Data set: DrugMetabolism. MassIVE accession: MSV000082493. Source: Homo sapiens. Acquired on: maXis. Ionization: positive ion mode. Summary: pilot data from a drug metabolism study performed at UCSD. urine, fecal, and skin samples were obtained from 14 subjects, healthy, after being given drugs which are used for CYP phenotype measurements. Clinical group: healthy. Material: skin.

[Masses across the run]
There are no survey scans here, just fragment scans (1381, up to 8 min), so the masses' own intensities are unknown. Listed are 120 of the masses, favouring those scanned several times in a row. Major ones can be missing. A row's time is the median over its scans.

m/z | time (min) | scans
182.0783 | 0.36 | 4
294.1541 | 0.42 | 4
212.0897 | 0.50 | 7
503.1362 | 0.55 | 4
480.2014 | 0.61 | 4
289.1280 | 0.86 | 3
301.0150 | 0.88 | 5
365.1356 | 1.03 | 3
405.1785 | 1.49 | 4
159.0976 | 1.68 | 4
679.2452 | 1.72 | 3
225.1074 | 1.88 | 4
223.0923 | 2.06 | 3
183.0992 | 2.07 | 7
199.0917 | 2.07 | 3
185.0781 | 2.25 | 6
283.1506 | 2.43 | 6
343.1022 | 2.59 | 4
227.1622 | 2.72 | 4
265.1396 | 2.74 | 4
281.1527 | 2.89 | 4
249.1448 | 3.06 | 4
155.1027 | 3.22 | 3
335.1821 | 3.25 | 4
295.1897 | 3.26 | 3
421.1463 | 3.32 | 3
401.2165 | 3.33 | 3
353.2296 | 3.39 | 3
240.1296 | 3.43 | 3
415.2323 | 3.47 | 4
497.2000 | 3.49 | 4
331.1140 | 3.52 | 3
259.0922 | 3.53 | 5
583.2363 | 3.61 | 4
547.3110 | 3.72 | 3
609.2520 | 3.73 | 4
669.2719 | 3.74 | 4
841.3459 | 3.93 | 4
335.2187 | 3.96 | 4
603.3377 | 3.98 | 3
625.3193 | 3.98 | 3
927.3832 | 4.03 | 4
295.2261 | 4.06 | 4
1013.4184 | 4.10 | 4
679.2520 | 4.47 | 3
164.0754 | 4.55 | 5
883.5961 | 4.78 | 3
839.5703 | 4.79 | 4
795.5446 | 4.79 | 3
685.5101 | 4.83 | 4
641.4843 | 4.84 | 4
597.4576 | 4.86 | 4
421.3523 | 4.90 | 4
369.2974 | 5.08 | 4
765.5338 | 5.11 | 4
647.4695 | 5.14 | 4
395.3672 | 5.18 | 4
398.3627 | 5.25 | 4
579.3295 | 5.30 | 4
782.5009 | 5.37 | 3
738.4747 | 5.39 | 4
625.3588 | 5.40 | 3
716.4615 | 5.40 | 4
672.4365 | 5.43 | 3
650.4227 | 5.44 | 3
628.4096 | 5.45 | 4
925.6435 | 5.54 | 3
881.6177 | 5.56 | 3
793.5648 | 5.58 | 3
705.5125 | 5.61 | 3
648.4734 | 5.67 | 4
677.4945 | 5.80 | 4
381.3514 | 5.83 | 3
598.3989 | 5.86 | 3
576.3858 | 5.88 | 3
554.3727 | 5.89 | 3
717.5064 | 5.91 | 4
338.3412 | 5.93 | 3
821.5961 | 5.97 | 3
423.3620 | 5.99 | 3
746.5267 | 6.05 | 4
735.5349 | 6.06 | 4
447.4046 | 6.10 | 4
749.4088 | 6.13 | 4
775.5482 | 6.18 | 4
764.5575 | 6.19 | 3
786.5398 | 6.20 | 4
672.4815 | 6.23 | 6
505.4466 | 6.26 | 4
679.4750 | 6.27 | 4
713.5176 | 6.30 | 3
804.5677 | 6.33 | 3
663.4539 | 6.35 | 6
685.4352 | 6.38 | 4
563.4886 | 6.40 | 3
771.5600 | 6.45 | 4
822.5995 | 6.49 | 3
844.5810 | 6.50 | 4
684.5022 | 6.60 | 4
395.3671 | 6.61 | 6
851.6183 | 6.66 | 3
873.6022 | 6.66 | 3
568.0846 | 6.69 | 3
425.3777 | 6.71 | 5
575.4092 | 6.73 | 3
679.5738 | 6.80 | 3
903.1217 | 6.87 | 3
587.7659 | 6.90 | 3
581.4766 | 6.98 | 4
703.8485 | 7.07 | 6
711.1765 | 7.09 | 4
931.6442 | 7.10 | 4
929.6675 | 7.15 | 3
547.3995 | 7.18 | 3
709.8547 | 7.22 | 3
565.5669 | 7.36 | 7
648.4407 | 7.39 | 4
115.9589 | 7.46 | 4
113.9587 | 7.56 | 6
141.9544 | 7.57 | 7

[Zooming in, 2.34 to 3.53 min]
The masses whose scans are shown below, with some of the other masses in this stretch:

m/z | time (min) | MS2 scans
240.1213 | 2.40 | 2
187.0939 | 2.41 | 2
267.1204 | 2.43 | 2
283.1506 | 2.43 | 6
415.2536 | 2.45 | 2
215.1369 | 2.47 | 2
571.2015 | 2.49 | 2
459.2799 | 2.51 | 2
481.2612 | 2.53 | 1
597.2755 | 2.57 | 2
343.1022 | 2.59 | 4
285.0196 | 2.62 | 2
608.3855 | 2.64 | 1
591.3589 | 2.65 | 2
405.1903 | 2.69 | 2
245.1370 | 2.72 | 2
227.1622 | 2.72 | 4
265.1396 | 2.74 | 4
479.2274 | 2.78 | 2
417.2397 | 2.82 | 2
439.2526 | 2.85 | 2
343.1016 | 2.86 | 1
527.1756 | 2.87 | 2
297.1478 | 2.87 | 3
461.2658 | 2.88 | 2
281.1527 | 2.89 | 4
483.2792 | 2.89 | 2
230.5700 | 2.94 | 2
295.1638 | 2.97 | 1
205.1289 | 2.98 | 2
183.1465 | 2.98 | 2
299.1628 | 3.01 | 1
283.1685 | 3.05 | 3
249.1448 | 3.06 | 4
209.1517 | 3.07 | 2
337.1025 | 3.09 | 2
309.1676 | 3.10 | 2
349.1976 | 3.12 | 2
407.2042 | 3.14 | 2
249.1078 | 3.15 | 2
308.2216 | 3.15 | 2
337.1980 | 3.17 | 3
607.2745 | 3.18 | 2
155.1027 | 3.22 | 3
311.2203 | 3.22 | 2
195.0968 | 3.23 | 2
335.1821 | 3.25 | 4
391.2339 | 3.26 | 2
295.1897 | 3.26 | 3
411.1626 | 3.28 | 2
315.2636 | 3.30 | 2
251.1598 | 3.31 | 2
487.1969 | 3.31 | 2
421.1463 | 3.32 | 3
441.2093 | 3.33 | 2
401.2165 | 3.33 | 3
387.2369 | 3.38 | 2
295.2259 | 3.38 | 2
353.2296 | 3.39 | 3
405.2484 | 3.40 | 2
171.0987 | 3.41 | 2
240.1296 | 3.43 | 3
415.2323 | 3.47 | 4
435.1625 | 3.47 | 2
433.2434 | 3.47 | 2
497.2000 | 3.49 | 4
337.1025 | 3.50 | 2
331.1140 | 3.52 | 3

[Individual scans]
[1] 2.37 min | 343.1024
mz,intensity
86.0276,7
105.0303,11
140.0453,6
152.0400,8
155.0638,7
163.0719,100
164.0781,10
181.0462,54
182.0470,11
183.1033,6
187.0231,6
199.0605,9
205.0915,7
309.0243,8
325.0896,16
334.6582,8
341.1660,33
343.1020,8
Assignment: The ion is C15H19O9+. A better scan would help confirm this. Some main peaks are unassigned, so the spectrum may be mixed.

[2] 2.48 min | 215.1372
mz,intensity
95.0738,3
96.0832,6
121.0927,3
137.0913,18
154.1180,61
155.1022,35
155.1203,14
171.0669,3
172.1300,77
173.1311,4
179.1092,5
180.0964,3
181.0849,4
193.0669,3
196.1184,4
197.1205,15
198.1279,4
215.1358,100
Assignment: The ion is C10H19N2O3+. A better scan would help confirm this. Some main peaks are unassigned, so the spectrum may be mixed.

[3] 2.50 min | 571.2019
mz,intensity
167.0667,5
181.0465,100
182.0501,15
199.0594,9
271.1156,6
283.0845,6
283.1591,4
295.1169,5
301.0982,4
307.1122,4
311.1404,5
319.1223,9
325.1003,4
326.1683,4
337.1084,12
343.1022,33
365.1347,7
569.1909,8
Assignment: The ion is C26H35O14+. A better scan would help confirm this. Some main peaks are unassigned, so the spectrum may be mixed.

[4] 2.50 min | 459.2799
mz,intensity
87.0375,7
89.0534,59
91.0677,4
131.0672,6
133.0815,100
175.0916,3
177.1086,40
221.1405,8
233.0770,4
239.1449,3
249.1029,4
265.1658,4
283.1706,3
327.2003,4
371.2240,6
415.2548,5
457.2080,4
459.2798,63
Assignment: The ion is C20H43O11+. A better scan would help confirm this. Some main peaks are unassigned, so the spectrum may be mixed.

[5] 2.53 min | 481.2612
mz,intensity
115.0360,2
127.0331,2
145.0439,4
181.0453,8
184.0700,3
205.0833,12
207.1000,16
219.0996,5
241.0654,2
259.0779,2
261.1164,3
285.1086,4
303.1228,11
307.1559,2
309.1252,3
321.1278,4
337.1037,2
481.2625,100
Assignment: [M+Na]+ of C20H42O11, probably decaethylene glycol, OCCOCCOCCOCCOCCOCCOCCOCCOCCOCCO. This ion alone may not settle the call.
Peaks:
- m/z 115.0360 C3H8NaO3+

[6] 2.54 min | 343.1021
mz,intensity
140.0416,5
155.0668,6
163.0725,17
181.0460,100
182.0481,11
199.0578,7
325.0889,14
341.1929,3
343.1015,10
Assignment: The ion is C15H19O9+. A better scan would help confirm this. Some main peaks are unassigned, so the spectrum may be mixed.

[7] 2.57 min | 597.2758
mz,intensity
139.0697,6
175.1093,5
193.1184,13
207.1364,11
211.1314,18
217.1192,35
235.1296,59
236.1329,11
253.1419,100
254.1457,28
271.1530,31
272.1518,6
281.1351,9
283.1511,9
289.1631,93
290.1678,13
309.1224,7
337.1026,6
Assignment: Likely formula C26H44O15 ([M+H]+, ion C26H45O15+). Class: Fatty Acyls.
Peaks:
- m/z 175.1093 C12H15O+
- m/z 207.1364 C13H19O2+
- m/z 211.1314 C12H19O3+
- m/z 217.1192 C14H17O2+
- m/z 235.1296 C14H19O3+
- m/z 253.1419 C14H21O4+
- m/z 271.1530 C14H23O5+
- m/z 281.1351 C15H21O5+
- m/z 283.1511 C15H23O5+
- m/z 289.1631 C14H25O6+

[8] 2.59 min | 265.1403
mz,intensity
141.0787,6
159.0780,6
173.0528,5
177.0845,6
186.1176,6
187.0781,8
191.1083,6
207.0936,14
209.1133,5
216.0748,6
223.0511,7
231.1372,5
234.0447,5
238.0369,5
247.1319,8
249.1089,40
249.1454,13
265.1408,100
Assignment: The ion is C15H21O4+. A better scan would help confirm this.

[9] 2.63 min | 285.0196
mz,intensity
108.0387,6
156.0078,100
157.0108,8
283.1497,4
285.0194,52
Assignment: [M+H]+ of C10H9ClN4O2S, probably Sulfachloropyridazine, Nc1ccc(S(=O)(=O)Nc2ccc(Cl)nn2)cc1. Class: Benzene and substituted derivatives.
Chance of each structure for C10H9ClN4O2S [M+H]+:
- 0.86 Sulfachloropyridazine, Nc1ccc(S(=O)(=O)Nc2ccc(Cl)nn2)cc1
- 0.04 Sulfaclozine, Nc1ccc(S(=O)(=O)Nc2cncc(Cl)n2)cc1
- 0.10 none of these

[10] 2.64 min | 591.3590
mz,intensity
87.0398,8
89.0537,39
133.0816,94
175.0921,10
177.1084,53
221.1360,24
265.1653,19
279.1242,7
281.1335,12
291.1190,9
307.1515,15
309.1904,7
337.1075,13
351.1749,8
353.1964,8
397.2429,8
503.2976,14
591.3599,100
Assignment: Best ion formula, uncertain: C26H55O14+. A better scan would help confirm this. Some main peaks are unassigned, so the spectrum may be mixed.

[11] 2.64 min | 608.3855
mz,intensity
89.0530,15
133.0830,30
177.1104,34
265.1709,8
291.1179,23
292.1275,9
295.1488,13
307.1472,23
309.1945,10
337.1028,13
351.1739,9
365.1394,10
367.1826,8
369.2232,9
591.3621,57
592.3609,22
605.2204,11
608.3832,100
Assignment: [M+NH4]+ of C26H54O14, probably HO-PEG13-OH, OCCOCCOCCOCCOCCOCCOCCOCCOCCOCCOCCOCCOCCO.

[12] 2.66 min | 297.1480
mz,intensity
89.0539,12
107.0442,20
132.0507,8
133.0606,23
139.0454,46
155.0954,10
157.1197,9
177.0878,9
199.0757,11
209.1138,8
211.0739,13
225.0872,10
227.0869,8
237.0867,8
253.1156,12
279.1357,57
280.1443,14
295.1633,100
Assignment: The ion is C19H21O3+. A better scan would help confirm this. Some main peaks are unassigned, so the spectrum may be mixed.

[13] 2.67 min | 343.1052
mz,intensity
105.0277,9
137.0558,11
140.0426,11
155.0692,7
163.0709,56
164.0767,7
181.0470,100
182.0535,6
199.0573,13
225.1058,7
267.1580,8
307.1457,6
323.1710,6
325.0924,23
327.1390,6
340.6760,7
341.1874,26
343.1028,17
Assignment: The ion is C15H19O9+. A better scan would help confirm this.
Chance of each structure for C15H20O10 [M+H-H2O]+:
- 0.25 COc1cc(C(=O)OCC2OC(O)C(O)C(O)C2O)cc(OC)c1O
- 0.05 Benzoic acid + 1O, 2MeO, O-Hex, COc1cc(C(=O)OC2OC(CO)C(O)C(O)C2O)cc(OC)c1O
- 0.70 none of these
Peaks:
- m/z 155.0692 C8H11O3+ loss of C7H8O6
- m/z 181.0470 C9H9O4+ loss of C6H10O5
- m/z 199.0573 C9H11O5+ loss of C6H8O4
- m/z 325.0924 C15H17O8+ loss of H2O
- m/z 343.1028 C15H19O9+ precursor

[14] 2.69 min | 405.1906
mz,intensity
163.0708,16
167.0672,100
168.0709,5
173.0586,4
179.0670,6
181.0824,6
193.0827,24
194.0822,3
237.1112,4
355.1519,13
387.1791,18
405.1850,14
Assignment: The ion is C22H29O7+. A better scan would help confirm this. Some main peaks are unassigned, so the spectrum may be mixed.

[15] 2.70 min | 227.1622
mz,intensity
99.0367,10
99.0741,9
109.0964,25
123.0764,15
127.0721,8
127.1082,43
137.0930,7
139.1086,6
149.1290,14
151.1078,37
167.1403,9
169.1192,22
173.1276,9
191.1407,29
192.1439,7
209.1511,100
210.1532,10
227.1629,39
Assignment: Likely formula C13H22O3 ([M+H]+, ion C13H23O3+). Some main peaks are unassigned, so the spectrum may be mixed.

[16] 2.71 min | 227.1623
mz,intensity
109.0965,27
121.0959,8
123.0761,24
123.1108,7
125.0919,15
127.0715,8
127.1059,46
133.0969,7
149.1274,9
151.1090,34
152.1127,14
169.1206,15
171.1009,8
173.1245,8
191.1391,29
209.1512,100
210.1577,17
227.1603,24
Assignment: Likely formula C13H22O3 ([M+H]+, ion C13H23O3+).

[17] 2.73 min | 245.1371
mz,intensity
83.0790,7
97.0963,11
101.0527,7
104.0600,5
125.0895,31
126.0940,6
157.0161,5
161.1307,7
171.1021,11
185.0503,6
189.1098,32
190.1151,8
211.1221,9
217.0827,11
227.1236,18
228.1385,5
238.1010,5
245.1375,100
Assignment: Best ion formula, uncertain: C12H21O5+. A better scan would help confirm this.

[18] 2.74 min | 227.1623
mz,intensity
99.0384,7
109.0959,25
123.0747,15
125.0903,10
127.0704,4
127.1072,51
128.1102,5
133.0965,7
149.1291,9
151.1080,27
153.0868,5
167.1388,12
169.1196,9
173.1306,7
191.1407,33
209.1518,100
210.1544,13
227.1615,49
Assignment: Likely formula C13H22O3 ([M+H]+, ion C13H23O3+).

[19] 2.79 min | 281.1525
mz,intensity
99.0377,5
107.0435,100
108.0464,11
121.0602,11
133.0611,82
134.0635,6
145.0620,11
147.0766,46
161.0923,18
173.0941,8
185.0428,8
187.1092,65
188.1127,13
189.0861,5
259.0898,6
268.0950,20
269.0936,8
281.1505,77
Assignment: Best ion formula, uncertain: C19H21O2+. This ion alone may not settle the call. Some main peaks are unassigned, so the spectrum may be mixed.

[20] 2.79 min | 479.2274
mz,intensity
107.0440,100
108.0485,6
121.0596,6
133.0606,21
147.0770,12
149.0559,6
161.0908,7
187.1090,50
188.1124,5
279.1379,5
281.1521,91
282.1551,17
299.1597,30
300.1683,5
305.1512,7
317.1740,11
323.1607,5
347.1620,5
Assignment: Likely formula C25H34O9 ([M+H]+, ion C25H35O9+). A better scan would help confirm this.
Chance of each structure for C25H34O9 [M+H]+:
- 0.20 OCC1OC(OC(CCc2ccc(O)cc2)CC(O)CCc2ccc(O)cc2)C(O)C(O)C1O
- 0.80 none of these
Peaks:
- m/z 187.1090 C13H15O+
- m/z 281.1521 C19H21O2+ loss of C6H14O7
- m/z 299.1597 C19H23O3+ loss of C6H12O6
- m/z 317.1740 C19H25O4+ loss of C6H10O5
- m/z 347.1620 C23H23O3+

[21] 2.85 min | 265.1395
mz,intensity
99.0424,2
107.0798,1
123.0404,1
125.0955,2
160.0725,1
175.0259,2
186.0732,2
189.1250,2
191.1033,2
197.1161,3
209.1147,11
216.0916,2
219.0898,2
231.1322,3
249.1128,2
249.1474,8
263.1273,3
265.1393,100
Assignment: By mass alone: 107.0798 C3H11N2O2+.

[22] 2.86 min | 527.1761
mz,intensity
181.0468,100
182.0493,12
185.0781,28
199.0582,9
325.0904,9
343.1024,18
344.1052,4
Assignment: Tentatively COc1cc(C(=O)OCC2OC(Oc3cc(OC)c(OC)c(OC)c3)C(O)C(O)C2O)cc(OC)c1O or a related isomer (C24H30O13, [M+H]+). Class: Tannins.
Chance of each structure for C24H30O13 [M+H]+:
- 0.12 COc1cc(C(=O)OCC2OC(Oc3cc(OC)c(OC)c(OC)c3)C(O)C(O)C2O)cc(OC)c1O
- 0.04 COc1cc(OC)c(OC2OC(COC(=O)c3cc(OC)c(O)c(OC)c3)C(O)C(O)C2O)c(OC)c1 (in silico)
- 0.84 none of these
Peaks:
- m/z 181.0468 C9H9O4+
- m/z 185.0781 C9H13O4+
- m/z 199.0582 C9H11O5+
- m/z 325.0904 C15H17O8+
- m/z 343.1024 C15H19O9+ loss of C9H12O4

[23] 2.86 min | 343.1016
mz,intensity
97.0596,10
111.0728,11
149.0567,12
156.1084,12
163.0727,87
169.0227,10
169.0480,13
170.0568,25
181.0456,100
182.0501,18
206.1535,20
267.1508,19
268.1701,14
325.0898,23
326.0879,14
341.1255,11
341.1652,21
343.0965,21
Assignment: Best ion formula, uncertain: C15H19O9+. A better scan would help confirm this. Some main peaks are unassigned, so the spectrum may be mixed.

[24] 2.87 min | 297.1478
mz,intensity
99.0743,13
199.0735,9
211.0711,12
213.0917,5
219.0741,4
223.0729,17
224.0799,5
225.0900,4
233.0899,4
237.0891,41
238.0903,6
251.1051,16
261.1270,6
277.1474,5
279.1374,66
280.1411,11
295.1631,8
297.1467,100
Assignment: Likely formula C19H20O3 ([M+H]+, ion C19H21O3+).
Peaks:
- m/z 199.0735 C13H11O2+ loss of C6H10O
- m/z 213.0917 C14H13O2+ loss of C5H8O
- m/z 223.0729 C15H11O2+ loss of C4H10O
- m/z 225.0900 C15H13O2+ loss of C4H8O
- m/z 237.0891 C16H13O2+ loss of C3H8O
- m/z 251.1051 C17H15O2+ loss of C2H6O
- m/z 261.1270 C19H17O+ loss of 2 H2O
- m/z 279.1374 C19H19O2+ loss of H2O
- m/z 297.1467 C19H21O3+ precursor

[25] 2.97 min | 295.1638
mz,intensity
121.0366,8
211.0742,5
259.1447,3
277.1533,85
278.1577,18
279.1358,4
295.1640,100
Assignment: Mass differences fit H2O to 277.1533. Formula candidates: C15H23N2O4+, score 0.73. Top candidate: [M+H]+ of C15H22N2O4. Assuming C15H23N2O4+: fragments: 277.1533 C15H21N2O3+, 259.1447 C15H19N2O2+.

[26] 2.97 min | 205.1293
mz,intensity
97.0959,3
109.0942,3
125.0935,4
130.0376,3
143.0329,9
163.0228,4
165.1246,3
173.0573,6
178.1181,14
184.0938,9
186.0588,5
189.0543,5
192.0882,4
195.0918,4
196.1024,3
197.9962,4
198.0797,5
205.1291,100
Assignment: The ion is C10H18N2NaO+. A better scan would help confirm this.

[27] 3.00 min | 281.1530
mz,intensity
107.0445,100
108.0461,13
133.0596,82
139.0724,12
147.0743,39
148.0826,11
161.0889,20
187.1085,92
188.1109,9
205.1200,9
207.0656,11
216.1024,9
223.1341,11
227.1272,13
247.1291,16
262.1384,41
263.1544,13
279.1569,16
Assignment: Best ion formula, uncertain: C19H21O2+. A better scan would help confirm this. Some main peaks are unassigned, so the spectrum may be mixed.

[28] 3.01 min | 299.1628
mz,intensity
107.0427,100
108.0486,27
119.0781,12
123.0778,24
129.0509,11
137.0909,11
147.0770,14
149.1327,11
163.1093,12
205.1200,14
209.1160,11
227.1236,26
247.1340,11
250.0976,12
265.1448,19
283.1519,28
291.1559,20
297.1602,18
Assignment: The ion is C19H23O3+. A better scan would help confirm this. Some main peaks are unassigned, so the spectrum may be mixed.

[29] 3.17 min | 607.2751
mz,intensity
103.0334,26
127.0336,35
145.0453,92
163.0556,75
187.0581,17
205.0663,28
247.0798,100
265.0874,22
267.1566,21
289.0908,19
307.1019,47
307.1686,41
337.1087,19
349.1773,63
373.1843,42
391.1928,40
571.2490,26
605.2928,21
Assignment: Likely formula C31H42O12 ([M+H]+, ion C31H43O12+).
Peaks:
- m/z 187.0581 C8H11O5+
- m/z 247.0798 C10H15O7+
- m/z 265.0874 C17H13O3+
- m/z 267.1566 C15H23O4+
- m/z 289.0908 C12H17O8+
- m/z 307.1019 C12H19O9+
- m/z 307.1686 C21H23O2+
- m/z 337.1087 C13H21O10+
- m/z 349.1773 C23H25O3+
- m/z 373.1843 C18H29O8+
- m/z 391.1928 C18H31O9+
- m/z 571.2490 C31H39O10+ loss of 2 H2O

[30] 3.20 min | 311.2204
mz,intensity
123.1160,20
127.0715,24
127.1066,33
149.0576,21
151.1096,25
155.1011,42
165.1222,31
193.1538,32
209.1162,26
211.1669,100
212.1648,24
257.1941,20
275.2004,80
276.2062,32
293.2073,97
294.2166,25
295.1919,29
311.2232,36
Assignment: The ion is C18H31O4+.
Peaks:
- m/z 123.1160 C9H15+ loss of C9H16O4
- m/z 149.0576 C9H9O2+
- m/z 151.1096 C10H15O+ loss of C8H16O3
- m/z 209.1162 C12H17O3+ loss of C6H14O
- m/z 211.1669 C13H23O2+ loss of C5H8O2
- m/z 275.2004 C18H27O2+ loss of 2 H2O
- m/z 293.2073 C18H29O3+ loss of H2O
- m/z 295.1919 C17H27O4+ loss of CH4
- m/z 311.2232 C18H31O4+ precursor

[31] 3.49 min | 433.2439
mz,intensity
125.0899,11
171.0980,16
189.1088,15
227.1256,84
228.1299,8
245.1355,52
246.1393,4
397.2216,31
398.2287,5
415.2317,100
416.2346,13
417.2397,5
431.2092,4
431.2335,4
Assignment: Best ion formula, uncertain: C21H37O9+.
Peaks:
- m/z 227.1256 C12H19O4+
- m/z 245.1355 C12H21O5+ loss of C9H16O4
- m/z 397.2216 C21H33O7+ loss of 2 H2O
- m/z 415.2317 C21H35O8+ loss of H2O

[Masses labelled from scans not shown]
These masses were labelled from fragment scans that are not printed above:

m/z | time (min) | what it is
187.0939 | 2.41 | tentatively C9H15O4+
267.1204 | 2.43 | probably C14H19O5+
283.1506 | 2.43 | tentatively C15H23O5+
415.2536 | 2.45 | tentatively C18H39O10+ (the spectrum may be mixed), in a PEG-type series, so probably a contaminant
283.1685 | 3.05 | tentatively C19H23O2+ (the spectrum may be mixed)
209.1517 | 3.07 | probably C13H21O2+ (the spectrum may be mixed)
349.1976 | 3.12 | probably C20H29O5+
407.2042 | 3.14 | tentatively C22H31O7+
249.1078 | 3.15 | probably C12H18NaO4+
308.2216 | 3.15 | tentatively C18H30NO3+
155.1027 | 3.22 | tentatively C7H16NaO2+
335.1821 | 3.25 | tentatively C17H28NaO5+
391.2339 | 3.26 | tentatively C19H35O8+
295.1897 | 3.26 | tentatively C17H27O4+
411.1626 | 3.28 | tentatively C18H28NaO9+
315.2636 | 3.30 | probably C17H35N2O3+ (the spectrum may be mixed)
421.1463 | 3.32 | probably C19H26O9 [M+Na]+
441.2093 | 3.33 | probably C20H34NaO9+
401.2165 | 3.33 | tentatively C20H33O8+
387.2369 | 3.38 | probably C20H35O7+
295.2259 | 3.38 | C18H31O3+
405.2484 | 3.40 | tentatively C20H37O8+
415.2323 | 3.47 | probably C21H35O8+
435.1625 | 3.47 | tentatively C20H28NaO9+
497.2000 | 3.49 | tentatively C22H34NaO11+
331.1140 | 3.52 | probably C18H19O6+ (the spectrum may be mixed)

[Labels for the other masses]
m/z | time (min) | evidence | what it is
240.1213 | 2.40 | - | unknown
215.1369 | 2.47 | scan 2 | probably C10H19N2O3+ (the spectrum may be mixed)
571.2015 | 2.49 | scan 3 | probably C26H35O14+ (the spectrum may be mixed)
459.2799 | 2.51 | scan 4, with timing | probably [M+H]+ of the molecule that gives 481.2612 (likely decaethylene glycol), usually a lab contaminant
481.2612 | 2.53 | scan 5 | likely decaethylene glycol, C20H42O11 [M+Na]+, usually a lab contaminant
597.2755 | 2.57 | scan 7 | probably C26H44O15 [M+H]+
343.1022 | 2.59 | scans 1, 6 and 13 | probably C15H19O9+ (the spectrum may be mixed)
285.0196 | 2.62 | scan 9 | likely Sulfachloropyridazine, C10H9ClN4O2S [M+H]+, often an added standard
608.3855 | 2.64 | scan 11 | likely HO-PEG13-OH, C26H54O14 [M+NH4]+, usually a lab contaminant
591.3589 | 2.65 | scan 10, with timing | probably [M+H]+ of the molecule that gives 608.3855 (likely HO-PEG13-OH), usually a lab contaminant
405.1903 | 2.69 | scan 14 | probably C22H29O7+ (the spectrum may be mixed)
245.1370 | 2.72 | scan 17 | tentatively C12H21O5+
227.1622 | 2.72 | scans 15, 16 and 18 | probably C13H22O3 [M+H]+ (the spectrum may be mixed)
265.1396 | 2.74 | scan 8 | probably C15H21O4+
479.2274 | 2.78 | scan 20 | probably C25H34O9 [M+H]+
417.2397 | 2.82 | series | likely a PEG-type polymer or detergent, one of a series 44.026 Da apart in neutral mass
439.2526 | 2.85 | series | likely a PEG-type polymer or detergent, one of a series 44.026 Da apart in neutral mass
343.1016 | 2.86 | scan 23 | tentatively C15H19O9+ (the spectrum may be mixed)
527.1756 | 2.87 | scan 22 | tentatively COc1cc(C(=O)OCC2OC(Oc3cc(OC)c(OC)c(OC)c3)C(O)C(O)C2O)cc(OC)c1O or an isomer, C24H30O13 [M+H]+
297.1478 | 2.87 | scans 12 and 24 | probably C19H20O3 [M+H]+
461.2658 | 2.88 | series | likely a PEG-type polymer or detergent, one of a series 44.026 Da apart in neutral mass
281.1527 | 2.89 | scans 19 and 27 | tentatively C19H21O2+ (the spectrum may be mixed)
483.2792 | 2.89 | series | likely a PEG-type polymer or detergent, one of a series 44.026 Da apart in neutral mass
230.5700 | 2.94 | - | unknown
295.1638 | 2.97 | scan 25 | unknown
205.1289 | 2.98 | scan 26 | probably C10H18N2NaO+
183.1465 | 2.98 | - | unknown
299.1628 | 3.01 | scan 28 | probably C19H23O3+ (the spectrum may be mixed)
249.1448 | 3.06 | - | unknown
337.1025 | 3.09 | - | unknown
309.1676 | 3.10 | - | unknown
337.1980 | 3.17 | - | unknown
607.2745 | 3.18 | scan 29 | probably C31H42O12 [M+H]+
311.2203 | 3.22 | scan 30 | C18H31O4+
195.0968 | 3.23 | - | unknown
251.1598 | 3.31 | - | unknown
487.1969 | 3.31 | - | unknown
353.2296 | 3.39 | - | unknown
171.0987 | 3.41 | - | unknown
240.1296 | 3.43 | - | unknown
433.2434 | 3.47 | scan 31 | tentatively C21H37O9+
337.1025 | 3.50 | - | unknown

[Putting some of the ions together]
- At 2.53 min, 2 masses probably come from one molecule, likely decaethylene glycol (C20H42O11), usually a lab contaminant: 481.2612 [M+Na]+ and 459.2799 [M+H]+.
- At 2.64 min, 2 masses probably come from one molecule, likely HO-PEG13-OH (C26H54O14), usually a lab contaminant: 608.3855 [M+NH4]+ and 591.3589 [M+H]+.